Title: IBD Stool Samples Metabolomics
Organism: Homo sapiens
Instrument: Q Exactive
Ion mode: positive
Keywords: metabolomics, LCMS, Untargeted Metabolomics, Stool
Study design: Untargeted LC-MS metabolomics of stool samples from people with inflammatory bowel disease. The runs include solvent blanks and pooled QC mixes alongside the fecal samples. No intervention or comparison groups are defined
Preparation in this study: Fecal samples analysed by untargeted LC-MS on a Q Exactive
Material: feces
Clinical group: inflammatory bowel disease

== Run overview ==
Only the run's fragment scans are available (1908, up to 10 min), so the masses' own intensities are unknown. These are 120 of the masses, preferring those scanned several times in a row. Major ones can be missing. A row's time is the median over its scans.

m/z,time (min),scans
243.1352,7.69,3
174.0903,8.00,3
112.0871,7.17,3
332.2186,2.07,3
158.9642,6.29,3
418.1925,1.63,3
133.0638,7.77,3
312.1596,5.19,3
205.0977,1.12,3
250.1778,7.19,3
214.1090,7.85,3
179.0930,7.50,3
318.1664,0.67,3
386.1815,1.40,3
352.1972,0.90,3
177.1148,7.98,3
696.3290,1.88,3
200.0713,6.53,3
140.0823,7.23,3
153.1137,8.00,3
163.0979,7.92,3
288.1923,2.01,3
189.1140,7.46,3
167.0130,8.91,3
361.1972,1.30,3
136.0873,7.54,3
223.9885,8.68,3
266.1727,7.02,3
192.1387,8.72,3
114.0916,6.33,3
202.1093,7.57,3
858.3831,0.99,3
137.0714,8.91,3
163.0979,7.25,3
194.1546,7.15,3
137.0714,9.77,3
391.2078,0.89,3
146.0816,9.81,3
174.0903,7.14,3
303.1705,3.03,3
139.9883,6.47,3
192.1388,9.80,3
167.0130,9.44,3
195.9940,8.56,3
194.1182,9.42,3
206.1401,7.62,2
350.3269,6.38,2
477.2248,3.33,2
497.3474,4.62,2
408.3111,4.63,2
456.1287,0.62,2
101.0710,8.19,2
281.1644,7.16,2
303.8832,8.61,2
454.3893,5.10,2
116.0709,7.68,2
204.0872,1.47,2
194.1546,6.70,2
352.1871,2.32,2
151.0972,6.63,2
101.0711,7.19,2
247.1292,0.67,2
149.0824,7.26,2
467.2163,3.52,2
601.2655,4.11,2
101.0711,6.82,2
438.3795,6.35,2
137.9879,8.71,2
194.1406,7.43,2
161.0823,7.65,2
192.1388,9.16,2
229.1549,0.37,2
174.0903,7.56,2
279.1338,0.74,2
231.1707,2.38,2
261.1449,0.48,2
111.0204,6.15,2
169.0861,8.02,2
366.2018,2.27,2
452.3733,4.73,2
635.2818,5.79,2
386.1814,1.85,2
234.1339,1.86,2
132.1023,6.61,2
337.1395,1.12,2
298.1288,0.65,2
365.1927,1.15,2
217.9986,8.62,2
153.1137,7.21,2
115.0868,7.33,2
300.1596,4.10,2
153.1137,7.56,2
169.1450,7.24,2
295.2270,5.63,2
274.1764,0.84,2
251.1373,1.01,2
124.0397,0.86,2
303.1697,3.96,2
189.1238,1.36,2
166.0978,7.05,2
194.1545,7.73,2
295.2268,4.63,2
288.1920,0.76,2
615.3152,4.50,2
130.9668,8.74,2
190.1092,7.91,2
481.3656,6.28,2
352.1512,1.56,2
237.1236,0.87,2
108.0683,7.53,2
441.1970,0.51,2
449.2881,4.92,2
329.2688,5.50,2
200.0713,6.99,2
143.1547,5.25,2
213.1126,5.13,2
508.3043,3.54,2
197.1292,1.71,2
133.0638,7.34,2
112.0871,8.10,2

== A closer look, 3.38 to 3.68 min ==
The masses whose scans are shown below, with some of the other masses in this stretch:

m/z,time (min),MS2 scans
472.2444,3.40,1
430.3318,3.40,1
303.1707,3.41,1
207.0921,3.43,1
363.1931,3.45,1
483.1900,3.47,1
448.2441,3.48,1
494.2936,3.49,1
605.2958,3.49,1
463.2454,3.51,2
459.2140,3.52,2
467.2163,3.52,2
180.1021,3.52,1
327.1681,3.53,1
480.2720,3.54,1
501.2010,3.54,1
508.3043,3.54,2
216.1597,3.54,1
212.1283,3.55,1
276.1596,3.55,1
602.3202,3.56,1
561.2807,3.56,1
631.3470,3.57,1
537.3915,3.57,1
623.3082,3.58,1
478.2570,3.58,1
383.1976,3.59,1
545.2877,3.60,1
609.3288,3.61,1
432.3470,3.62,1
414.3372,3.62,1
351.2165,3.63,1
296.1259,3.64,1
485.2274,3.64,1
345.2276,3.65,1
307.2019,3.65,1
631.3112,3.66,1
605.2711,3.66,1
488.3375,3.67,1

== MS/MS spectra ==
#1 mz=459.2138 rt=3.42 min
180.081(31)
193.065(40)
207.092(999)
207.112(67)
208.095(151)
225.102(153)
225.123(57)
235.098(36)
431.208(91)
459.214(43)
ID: Tentatively CCCCc1nc(C)c(CC(=O)O)c(=O)n1Cc1ccc(-c2ccccc2-c2nn[nH]n2)cc1 (C25H26N6O3, [M+H]+). Confidence 0.54.
Possible structures for C25H26N6O3 [M+H]+ (probability): CCCCc1nc(C)c(CC(=O)O)c(=O)n1Cc1ccc(-c2ccccc2-c2nn[nH]n2)cc1: 54%; CC(O)CCC1=NC2(CCC(=O)C2)C(=O)N1Cc1ccc(-c2ccccc2-c2nn[nH]n2)cc1 (in silico): 3%; something else: 43%
Fragment ions: 193.065 = C14H9O+; 207.092 = C14H11N2+; 207.112 = C11H15N2O2+; 225.102 = C14H13N2O+; 225.123 = C11H17N2O3+; 459.214 = C25H27N6O3+ (precursor)

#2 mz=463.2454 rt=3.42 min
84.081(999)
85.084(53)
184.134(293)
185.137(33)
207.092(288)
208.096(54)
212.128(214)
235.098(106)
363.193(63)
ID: C25H31N6O3+; most likely C25H30N6O3 as [M+H]+. No structure assigned. Confidence 0.83.
Fragment ions: 84.081 = C5H10N+; 184.134 = C10H18NO2+; 207.092 = C14H11N2+; 212.128 = C11H18NO3+; 235.098 = C14H11N4+; 363.193 = C20H23N6O+

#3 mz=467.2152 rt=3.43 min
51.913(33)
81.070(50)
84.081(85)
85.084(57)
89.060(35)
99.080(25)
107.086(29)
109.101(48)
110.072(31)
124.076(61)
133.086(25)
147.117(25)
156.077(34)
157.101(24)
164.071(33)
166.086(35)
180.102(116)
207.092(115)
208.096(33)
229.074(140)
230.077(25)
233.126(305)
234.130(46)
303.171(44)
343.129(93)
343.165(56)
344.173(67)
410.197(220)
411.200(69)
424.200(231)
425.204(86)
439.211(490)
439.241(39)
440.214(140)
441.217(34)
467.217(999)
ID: Low-mass fragments fit 156.077 C6H10N3O2+, 147.117 C11H15+, 133.086 C6H13O3+, 124.076 C7H10NO+, 110.072 C5H8N3+, 109.101 C8H13+, 107.086 C8H11+, 99.080 C6H11O+, 89.060 C4H9O2+, 84.081 C5H10N+, 81.070 C6H9+. Possible markers: 84.081 (lysine or pipecolate immonium). Formula candidates: C24H32N2NaO6+, score 0.09.

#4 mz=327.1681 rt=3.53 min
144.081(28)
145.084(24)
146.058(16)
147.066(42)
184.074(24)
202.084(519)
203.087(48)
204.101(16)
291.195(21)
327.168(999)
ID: C17H24N2NaO3+; most likely C17H24N2O3 as [M+Na]+. No structure assigned. A better scan would help confirm this. Confidence 0.74.
Fragment ions: 144.081 = C10H10N+; 202.084 = C10H13NNaO2+; 327.168 = C17H24N2NaO3+ (precursor)

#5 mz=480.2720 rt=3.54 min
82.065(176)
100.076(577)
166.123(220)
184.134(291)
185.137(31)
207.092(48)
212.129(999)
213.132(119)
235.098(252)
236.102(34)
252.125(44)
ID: Appears at about the same time as scan 2, and the two masses fit one molecule, C25H30N6O3, as [M+H]+ there and [M+NH4]+ here. Going by this scan only: Low-mass fragments fit 166.123 C10H16NO+, 100.076 C5H10NO+, 82.065 C5H8N+.

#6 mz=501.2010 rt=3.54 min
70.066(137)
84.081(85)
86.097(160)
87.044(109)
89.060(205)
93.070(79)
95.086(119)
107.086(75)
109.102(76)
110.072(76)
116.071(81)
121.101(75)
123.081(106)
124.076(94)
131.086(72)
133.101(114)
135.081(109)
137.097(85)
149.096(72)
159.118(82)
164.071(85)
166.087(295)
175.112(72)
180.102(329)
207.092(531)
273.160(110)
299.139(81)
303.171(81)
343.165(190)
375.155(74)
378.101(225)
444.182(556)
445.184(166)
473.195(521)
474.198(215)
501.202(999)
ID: Elutes with scan 2, and the two masses fit one molecule, C25H30N6O3, as [M+H]+ there and [M+K]+ here. That would make the ion C25H30KN6O3+.
Fragment ions: 70.066 = C4H8N+; 84.081 = C5H10N+; 86.097 = C5H12N+; 87.044 = C4H7O2+; 93.070 = C7H9+; 95.086 = C7H11+; 107.086 = C8H11+; 109.102 = C8H13+; 110.072 = C5H8N3+; 116.071 = C5H10NO2+; 121.101 = C9H13+; 123.081 = C8H11O+; 124.076 = C7H10NO+; 131.086 = C10H11+; 133.101 = C10H13+; 135.081 = C9H11O+; 137.097 = C9H13O+; 149.096 = C10H13O+; 159.118 = C12H15+; 164.071 = C9H10NO2+; 166.087 = C9H12NO2+; 175.112 = C12H15O+; 180.102 = C10H14NO2+; 207.092 = C14H11N2+; 273.160 = C16H21N2O2+; 343.165 = C15H24KN6O+; 375.155 = C15H24KN6O3+; 378.101 = C22H17KN3O+; 501.202 = C25H30KN6O3+ (precursor)

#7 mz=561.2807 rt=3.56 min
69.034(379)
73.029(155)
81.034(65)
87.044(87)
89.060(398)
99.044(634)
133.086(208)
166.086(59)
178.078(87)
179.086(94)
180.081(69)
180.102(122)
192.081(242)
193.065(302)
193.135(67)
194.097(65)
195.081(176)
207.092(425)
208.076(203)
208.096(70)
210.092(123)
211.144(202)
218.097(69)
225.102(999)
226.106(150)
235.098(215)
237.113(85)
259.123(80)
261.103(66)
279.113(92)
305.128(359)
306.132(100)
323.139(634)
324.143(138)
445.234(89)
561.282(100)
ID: C30H37N6O5+; most likely C30H36N6O5 as [M+H]+. No structure assigned. Confidence 0.79.
Fragment ions: 69.034 = C4H5O+; 73.029 = C3H5O2+; 81.034 = C5H5O+; 87.044 = C4H7O2+; 99.044 = C5H7O2+; 166.086 = C9H12NO2+; 179.086 = C14H11+; 180.081 = C13H10N+; 180.102 = C10H14NO2+; 192.081 = C14H10N+; 193.065 = C14H9O+; 193.135 = C11H17N2O+; 194.097 = C14H12N+; 195.081 = C14H11O+; 207.092 = C14H11N2+; 208.076 = C14H10NO+; 210.092 = C14H12NO+; 211.144 = C11H19N2O2+; 218.097 = C16H12N+; 225.102 = C14H13N2O+; 235.098 = C14H11N4+; 259.123 = C18H15N2+; 261.103 = C17H13N2O+; 279.113 = C17H15N2O2+; 305.128 = C19H17N2O2+; 323.139 = C19H19N2O3+; 445.234 = C25H29N6O2+; 561.282 = C30H37N6O5+ (precursor)

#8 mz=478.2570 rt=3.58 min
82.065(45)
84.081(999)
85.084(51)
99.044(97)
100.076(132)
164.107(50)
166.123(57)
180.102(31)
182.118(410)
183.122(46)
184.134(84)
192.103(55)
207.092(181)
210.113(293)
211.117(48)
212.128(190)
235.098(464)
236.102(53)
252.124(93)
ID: Tentative composition C25H32N7O3+. Confidence 0.81.
Fragment ions: 82.065 = C5H8N+; 84.081 = C5H10N+; 99.044 = C5H7O2+; 100.076 = C5H10NO+; 164.107 = C10H14NO+; 166.123 = C10H16NO+; 182.118 = C10H16NO2+; 184.134 = C10H18NO2+; 192.103 = C11H14NO2+; 207.092 = C14H11N2+; 210.113 = C11H16NO3+; 212.128 = C11H18NO3+; 235.098 = C14H11N4+; 252.124 = C14H14N5+

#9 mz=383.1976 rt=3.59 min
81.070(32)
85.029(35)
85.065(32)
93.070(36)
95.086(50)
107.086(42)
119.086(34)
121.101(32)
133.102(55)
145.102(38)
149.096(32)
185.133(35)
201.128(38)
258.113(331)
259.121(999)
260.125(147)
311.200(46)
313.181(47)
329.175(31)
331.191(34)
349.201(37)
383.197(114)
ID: Tentative composition C22H27N2O4+. A better scan would help confirm this. Confidence 0.66.
Fragment ions: 95.086 = C7H11+; 107.086 = C8H11+; 133.102 = C10H13+; 258.113 = C15H16NO3+; 259.121 = C15H17NO3+•; 313.181 = C20H25O3+; 383.197 = C22H27N2O4+ (precursor)

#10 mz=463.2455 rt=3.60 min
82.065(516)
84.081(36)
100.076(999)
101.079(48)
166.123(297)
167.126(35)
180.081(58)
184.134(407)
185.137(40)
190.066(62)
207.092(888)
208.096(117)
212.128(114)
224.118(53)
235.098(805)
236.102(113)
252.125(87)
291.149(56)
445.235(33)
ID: C25H31N6O3+; most likely C25H30N6O3 as [M+H]+. No structure assigned. Confidence 0.97.
Fragment ions: 82.065 = C5H8N+; 100.076 = C5H10NO+; 166.123 = C10H16NO+; 180.081 = C13H10N+; 184.134 = C10H18NO2+; 190.066 = C14H8N+; 207.092 = C14H11N2+; 212.128 = C11H18NO3+; 224.118 = C14H14N3+; 235.098 = C14H11N4+; 252.125 = C14H14N5+; 291.149 = C19H19N2O+

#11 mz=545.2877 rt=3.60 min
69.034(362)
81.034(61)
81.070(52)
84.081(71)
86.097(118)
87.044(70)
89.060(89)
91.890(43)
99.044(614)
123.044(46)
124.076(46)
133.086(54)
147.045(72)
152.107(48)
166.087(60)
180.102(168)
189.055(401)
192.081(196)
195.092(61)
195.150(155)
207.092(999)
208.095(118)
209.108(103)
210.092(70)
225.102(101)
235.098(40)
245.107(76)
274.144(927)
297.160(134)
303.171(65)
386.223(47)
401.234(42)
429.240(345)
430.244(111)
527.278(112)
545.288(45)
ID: Neutral losses: H2O to 527.278. Low-mass fragments fit 166.087 C9H12NO2+, 133.086 C6H13O3+, 99.044 C5H7O2+, 89.060 C4H9O2+, 87.044 C4H7O2+, 86.097 C5H12N+, 84.081 C5H10N+, 81.070 C6H9+, 81.034 C5H5O+, 69.034 C4H5O+. Formula candidates: C29H41N2O8+, score 0.34.

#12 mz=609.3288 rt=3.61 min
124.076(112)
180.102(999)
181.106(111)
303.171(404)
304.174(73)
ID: Tentative composition C33H45N4O7+. Confidence 0.87.
Fragment ions: 124.076 = C7H10NO+; 180.102 = C10H14NO2+; 303.171 = C17H23N2O3+

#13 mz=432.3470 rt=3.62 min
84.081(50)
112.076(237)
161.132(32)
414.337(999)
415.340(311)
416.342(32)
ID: [M+H]+ of C27H45NO3; a weak lead is CC1CNC2C(C)C3C(CC4C5CCC6CC(O)CCC6(C)C5CCC43C)OC2(O)C1 or something close to it. Confidence 0.51.
Possible structures for C27H45NO3 [M+H]+ (probability): CC1CNC2C(C)C3C(CC4C5CCC6CC(O)CCC6(C)C5CCC43C)OC2(O)C1: 35%; CC1CNC2(CC1O)OC1CC3C4CCC5CC(O)CCC5(C)C4CCC3(C)C1C2C: 6%; Peimine, CC1CCC2N(C1)CC1C3CC4C(CC(O)C5CC(O)CCC54C)C3CCC1C2(C)O: 3%; something else: 56%
Fragment ions: 84.081 = C5H10N+; 112.076 = C6H10NO+; 414.337 = C27H44NO2+

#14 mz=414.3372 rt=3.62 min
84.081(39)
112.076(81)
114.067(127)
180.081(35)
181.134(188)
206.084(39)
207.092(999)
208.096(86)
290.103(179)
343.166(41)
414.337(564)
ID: The ion is C27H44NO2+. A better scan would help confirm this. Some main peaks are unassigned, so the spectrum may be mixed.

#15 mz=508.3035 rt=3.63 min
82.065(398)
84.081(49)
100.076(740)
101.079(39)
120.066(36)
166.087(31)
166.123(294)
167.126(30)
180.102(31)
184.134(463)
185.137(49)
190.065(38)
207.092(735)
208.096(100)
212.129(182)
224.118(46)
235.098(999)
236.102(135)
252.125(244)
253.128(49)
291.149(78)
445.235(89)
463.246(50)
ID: Tentative composition C29H43NNaO5+. Another ion of the same compound would help confirm this. Confidence 0.60.
Fragment ions: 82.065 = C5H8N+; 84.081 = C5H10N+; 100.076 = C5H10NO+; 166.123 = C10H16NO+; 184.134 = C10H18NO2+; 212.129 = C11H18NO3+; 235.098 = C14H14NNaO+•; 463.246 = C27H36NaO5+

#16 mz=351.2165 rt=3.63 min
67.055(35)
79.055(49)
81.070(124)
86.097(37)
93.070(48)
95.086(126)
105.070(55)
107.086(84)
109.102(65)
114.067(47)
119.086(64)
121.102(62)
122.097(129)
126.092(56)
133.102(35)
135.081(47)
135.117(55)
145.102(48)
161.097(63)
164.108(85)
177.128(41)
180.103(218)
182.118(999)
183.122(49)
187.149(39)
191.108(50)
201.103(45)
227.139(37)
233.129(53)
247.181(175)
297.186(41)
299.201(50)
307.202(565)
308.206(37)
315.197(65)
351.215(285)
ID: The ion is C20H31O5+. A better scan would help confirm this. Some main peaks are unassigned, so the spectrum may be mixed.

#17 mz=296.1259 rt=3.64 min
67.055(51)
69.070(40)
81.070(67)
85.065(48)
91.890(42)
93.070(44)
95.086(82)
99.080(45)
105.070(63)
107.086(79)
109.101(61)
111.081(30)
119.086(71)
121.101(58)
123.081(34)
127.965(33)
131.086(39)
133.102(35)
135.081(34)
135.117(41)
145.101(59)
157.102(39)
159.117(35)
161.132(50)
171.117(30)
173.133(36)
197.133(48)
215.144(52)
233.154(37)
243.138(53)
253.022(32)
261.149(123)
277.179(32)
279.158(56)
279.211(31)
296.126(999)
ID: Low-mass fragments fit 173.133 C13H17+, 171.117 C13H15+, 161.132 C12H17+, 159.117 C12H15+, 157.102 C12H13+, 145.101 C11H13+, 135.117 C10H15+, 135.081 C9H11O+, 133.102 C10H13+, 131.086 C10H11+, 123.081 C8H11O+, 121.101 C9H13+, 119.086 C9H11+, 111.081 C7H11O+, 109.101 C8H13+, 107.086 C8H11+, 105.070 C8H9+, 99.080 C6H11O+, 95.086 C7H11+, 93.070 C7H9+, 85.065 C5H9O+, 81.070 C6H9+, 69.070 C5H9+, 67.055 C5H7+.

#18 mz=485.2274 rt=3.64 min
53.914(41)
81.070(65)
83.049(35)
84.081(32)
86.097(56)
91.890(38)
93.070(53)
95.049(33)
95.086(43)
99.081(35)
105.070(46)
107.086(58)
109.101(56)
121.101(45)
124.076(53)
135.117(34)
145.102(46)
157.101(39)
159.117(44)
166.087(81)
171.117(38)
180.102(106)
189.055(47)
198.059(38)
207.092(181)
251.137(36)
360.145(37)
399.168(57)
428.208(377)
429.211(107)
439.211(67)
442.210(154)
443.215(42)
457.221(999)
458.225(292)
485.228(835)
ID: Tentative composition C25H30N6NaO3+.

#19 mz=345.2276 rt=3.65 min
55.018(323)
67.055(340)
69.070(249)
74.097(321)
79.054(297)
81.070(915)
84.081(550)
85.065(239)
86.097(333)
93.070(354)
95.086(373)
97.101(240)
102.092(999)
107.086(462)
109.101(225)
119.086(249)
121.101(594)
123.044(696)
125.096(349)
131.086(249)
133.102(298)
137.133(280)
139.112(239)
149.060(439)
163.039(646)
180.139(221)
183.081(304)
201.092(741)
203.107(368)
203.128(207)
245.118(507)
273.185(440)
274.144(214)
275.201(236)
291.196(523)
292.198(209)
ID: Neutral losses: 3 H2O to 291.196. Low-mass fragments fit 139.112 C9H15O+, 137.133 C10H17+, 133.102 C10H13+, 131.086 C10H11+, 125.096 C8H13O+, 123.044 C7H7O2+, 121.101 C9H13+, 119.086 C9H11+, 109.101 C8H13+, 107.086 C8H11+, 102.092 C5H12NO+, 97.101 C7H13+, 95.086 C7H11+, 93.070 C7H9+, 86.097 C5H12N+, 85.065 C5H9O+, 84.081 C5H10N+, 81.070 C6H9+, 79.054 C6H7+, 74.097 C4H12N+, 69.070 C5H9+, 67.055 C5H7+, 55.018 C3H3O+. Possible markers: 86.097 (leucine or isoleucine immonium), 84.081 (lysine or pipecolate immonium).

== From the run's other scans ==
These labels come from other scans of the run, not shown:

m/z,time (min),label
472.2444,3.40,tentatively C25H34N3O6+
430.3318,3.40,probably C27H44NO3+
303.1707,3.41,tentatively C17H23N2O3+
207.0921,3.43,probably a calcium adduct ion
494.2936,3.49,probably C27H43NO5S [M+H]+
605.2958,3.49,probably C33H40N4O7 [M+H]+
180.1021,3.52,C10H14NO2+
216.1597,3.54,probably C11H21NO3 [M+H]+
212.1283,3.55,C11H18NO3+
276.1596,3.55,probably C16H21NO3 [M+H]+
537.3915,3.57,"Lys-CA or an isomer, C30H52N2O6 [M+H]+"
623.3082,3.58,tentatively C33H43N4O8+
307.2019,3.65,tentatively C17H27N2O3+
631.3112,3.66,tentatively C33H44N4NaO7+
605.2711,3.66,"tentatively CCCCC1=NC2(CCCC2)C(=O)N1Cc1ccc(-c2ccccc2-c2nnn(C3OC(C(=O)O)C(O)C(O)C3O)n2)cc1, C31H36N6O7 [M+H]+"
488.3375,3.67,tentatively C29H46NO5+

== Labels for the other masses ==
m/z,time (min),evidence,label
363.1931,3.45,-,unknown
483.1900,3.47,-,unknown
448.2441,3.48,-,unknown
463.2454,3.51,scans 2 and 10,probably C25H30N6O3 [M+H]+
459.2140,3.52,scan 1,"tentatively CCCCc1nc(C)c(CC(=O)O)c(=O)n1Cc1ccc(-c2ccccc2-c2nn[nH]n2)cc1, C25H26N6O3 [M+H]+"
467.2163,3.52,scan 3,unknown
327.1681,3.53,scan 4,probably C17H24N2O3 [M+Na]+
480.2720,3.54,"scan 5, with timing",probably [M+NH4]+ of the molecule that gives 463.2454 (C25H30N6O3)
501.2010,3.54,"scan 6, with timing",probably [M+K]+ of the molecule that gives 463.2454 (C25H30N6O3)
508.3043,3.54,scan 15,tentatively C29H43NNaO5+
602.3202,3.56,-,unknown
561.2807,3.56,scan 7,probably C30H36N6O5 [M+H]+
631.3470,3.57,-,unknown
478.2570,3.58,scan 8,tentatively C25H32N7O3+
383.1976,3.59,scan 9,tentatively C22H27N2O4+
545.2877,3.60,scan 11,unknown
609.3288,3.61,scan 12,tentatively C33H45N4O7+
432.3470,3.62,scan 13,"tentatively CC1CNC2C(C)C3C(CC4C5CCC6CC(O)CCC6(C)C5CCC43C)OC2(O)C1 or an isomer, C27H45NO3 [M+H]+"
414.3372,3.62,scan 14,probably C27H44NO2+ (the spectrum may be mixed)
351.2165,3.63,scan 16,probably C20H31O5+ (the spectrum may be mixed)
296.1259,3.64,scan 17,unknown
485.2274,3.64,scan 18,tentatively C25H30N6NaO3+
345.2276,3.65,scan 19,unknown

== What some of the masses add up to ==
- At 3.51 min, 3 masses probably come from one molecule, C25H30N6O3: 463.2454 [M+H]+, 480.2720 [M+NH4]+ and 501.2010 [M+K]+.